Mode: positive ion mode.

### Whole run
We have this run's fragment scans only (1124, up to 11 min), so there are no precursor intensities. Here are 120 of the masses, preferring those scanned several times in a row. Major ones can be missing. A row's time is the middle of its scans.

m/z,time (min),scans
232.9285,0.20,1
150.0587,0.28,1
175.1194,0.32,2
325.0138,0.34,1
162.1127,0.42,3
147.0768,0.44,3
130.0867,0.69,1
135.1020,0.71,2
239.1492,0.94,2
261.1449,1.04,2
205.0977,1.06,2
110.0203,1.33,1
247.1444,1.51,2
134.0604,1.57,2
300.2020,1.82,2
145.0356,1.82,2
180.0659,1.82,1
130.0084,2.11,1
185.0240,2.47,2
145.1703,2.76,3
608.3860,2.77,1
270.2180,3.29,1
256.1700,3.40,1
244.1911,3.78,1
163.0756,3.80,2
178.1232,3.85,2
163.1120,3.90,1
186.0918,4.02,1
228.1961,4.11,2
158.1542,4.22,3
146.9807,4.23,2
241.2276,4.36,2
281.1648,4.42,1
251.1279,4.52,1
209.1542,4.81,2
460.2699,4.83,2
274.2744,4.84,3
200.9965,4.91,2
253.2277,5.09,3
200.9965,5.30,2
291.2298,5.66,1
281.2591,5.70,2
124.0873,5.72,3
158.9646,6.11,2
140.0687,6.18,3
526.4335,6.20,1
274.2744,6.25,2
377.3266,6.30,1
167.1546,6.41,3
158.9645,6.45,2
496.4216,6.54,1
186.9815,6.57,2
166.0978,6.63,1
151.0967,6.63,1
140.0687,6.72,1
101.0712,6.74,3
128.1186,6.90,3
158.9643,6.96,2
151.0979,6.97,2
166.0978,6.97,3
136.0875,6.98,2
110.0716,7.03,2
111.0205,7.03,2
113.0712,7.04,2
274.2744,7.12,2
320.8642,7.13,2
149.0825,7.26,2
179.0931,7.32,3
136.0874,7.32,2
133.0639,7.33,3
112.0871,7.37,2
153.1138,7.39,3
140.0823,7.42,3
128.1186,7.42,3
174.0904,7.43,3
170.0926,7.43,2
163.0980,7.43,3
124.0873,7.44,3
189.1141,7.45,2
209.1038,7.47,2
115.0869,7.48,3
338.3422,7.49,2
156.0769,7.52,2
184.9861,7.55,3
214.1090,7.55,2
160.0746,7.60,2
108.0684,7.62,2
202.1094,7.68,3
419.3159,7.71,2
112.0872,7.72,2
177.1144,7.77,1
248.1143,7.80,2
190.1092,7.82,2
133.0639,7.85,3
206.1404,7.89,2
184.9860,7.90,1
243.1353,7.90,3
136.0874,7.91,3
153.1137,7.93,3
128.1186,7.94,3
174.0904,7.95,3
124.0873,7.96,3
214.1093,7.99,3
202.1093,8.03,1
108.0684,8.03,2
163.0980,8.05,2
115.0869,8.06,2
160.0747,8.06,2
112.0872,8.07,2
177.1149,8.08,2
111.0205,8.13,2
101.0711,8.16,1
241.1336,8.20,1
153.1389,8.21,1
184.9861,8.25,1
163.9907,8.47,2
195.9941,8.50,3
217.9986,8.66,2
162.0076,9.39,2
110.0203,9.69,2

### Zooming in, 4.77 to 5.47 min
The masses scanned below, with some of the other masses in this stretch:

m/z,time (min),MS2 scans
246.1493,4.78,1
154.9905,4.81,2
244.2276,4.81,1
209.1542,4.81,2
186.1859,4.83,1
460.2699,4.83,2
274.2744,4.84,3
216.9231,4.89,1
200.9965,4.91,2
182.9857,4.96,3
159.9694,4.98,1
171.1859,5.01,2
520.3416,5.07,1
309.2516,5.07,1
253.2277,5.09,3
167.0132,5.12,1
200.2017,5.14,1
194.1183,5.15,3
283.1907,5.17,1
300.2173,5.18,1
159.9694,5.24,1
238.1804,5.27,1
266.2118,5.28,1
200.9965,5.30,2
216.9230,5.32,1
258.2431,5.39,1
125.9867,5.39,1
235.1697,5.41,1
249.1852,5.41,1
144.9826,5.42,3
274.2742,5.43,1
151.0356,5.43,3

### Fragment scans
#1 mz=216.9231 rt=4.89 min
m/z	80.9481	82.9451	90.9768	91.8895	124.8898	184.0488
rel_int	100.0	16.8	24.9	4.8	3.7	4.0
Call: Probably not a sample metabolite as such: salt cluster ion, C2O2ClF3Na3+.

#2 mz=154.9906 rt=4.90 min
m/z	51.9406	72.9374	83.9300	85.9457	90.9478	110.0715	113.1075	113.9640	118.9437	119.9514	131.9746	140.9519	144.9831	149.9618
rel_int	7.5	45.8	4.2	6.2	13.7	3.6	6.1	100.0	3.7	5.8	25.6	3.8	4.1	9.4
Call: Likely inorganic or metal-containing ion.

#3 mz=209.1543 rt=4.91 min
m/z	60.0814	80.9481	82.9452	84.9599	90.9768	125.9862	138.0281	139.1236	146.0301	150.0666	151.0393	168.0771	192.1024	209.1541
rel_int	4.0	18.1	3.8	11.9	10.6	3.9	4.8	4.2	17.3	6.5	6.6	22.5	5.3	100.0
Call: Small ions: 139.1236 C8H15N2+, 60.0814 C3H10N+. No formula scored well. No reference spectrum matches.

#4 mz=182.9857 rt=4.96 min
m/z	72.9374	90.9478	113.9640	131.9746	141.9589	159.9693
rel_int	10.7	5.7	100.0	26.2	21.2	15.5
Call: Likely inorganic or metal-containing ion.

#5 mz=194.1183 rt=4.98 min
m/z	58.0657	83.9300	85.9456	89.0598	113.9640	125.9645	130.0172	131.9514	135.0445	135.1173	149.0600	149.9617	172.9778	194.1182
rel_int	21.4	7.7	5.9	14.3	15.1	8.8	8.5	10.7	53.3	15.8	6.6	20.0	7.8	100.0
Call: Mass differences fit C2H7N to 149.0600, C3H9N to 135.0445. Ion C11H16NO2+, likely [M+H]+ of C11H15NO2; structure open.
Chance of each structure for C11H15NO2 [M+H]+: 1,3-Benzodioxolylbutanamine, CCC(N)Cc1ccc2c(c1)OCO2 0.07; CNC(C)Cc1cccc(C(=O)O)c1 (in silico) 0.03; something else 0.90

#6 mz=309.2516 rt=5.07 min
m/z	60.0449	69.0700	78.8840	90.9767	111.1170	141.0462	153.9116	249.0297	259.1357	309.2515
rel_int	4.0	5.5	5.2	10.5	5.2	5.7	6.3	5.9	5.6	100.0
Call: Ion formula probably C16H34N2NaO2+. Another ion of the same compound would help confirm this.

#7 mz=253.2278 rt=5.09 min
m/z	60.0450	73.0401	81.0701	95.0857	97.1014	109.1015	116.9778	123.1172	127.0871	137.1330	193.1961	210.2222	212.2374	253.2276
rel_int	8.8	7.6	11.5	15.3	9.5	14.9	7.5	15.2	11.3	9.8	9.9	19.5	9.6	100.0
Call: Mass differences fit HNCO to 210.2222. Ion formula probably C15H29N2O+.
Chance of each structure: CC1(C)C2CCC(C2)C1(C)NC(=O)C[N+](C)(C)C as [M]+ 0.08; [(3Z)-8-methyltrideca-3,7-dienyl]urea, CCCCCC(C)=CCCC=CCCNC(N)=O as [M+H]+ 0.05; CC=CCCNC(=O)C1CCC(N)C(C)C1(C)C as [M+H]+ 0.03; something else 0.84

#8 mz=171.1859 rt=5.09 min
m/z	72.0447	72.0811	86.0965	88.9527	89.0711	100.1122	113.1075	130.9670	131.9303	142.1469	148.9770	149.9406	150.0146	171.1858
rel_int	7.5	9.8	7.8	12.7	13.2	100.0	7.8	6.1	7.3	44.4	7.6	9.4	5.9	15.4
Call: Ion C10H23N2+, likely [M+H]+ of C10H22N2; structure open.
Chance of each structure for C10H22N2 [M+H]+: N,N,N',N'-tetraethylethene-1,2-diamine, CCN(C=CN(CC)CC)CC 0.17; something else 0.83

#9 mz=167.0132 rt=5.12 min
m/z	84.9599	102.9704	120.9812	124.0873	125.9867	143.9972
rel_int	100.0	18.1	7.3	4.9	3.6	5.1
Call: Likely inorganic or metal-containing ion.

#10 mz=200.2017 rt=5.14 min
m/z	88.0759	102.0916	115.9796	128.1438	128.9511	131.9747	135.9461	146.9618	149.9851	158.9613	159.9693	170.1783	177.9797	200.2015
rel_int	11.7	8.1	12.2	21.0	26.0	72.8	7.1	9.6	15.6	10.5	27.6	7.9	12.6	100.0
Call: Ion C12H26NO+, likely [M+H]+ of C12H25NO; structure open. Much of the strong signal is not assigned to this ion.

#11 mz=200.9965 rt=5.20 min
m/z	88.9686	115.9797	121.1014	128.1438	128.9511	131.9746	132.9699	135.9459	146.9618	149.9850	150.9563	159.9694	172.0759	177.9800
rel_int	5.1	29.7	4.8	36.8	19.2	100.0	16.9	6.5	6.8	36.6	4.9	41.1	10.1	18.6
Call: Likely inorganic or metal-containing ion.

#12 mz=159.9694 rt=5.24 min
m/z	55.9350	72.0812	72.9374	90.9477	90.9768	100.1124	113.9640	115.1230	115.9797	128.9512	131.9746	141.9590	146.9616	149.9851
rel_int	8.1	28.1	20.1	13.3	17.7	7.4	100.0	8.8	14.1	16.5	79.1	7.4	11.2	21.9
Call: Likely inorganic or metal-containing ion.

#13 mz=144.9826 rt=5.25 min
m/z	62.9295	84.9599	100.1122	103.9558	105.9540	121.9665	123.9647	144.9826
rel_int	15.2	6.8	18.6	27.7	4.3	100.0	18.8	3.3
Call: Likely inorganic or metal-containing ion.

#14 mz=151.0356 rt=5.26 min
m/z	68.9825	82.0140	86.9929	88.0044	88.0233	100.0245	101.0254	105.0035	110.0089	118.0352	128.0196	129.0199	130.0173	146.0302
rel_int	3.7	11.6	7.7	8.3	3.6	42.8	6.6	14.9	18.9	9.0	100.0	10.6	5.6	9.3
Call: Probably not a sample metabolite as such: magnesium adduct ion, MgC5H7N2O2+.

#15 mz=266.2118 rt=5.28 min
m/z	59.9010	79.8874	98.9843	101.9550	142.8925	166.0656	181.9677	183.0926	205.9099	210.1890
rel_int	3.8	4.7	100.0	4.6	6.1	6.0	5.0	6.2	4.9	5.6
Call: Ion formula probably C16H28NO2+. Much of the strong signal is not assigned to this ion.

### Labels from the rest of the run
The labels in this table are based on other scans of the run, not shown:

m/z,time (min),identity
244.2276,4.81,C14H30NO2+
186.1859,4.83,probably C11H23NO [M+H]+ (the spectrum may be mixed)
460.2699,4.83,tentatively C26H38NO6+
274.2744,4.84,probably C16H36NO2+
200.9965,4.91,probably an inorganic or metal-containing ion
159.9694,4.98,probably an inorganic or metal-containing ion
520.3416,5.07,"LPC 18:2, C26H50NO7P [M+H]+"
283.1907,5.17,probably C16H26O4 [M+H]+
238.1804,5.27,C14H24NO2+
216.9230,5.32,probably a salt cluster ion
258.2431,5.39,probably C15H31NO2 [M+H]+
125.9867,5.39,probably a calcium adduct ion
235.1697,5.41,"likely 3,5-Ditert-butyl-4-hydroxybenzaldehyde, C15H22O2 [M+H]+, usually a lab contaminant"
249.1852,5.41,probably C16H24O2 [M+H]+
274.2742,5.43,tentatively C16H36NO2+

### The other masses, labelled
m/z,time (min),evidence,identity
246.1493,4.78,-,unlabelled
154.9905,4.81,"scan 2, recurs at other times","probably an inorganic or metal-containing ion (perhaps background, or a peak's tail)"
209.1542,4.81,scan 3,unlabelled
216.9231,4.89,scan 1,probably a salt cluster ion
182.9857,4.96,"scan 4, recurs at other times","probably an inorganic or metal-containing ion (perhaps background, or a peak's tail)"
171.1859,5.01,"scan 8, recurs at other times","probably C10H22N2 [M+H]+ (perhaps background, or a peak's tail)"
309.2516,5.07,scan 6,tentatively C16H34N2NaO2+
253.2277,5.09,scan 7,tentatively C15H29N2O+
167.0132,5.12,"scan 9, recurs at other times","probably an inorganic or metal-containing ion (perhaps background, or a peak's tail)"
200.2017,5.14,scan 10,probably C12H25NO [M+H]+ (the spectrum may be mixed)
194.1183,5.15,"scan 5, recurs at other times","probably C11H15NO2 [M+H]+ (perhaps background, or a peak's tail)"
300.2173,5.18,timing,probably [M+NH4]+ of the molecule that gives 283.1907 (C16H26O4)
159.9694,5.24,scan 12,probably an inorganic or metal-containing ion
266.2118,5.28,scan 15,tentatively C16H28NO2+ (the spectrum may be mixed)
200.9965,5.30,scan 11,probably an inorganic or metal-containing ion
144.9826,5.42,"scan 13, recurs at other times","probably an inorganic or metal-containing ion (perhaps background, or a peak's tail)"
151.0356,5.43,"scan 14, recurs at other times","probably a magnesium adduct ion (perhaps background, or a peak's tail)"

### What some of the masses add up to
- At 5.17 min, 2 masses probably come from one molecule, C16H26O4: 283.1907 [M+H]+ and 300.2173 [M+NH4]+.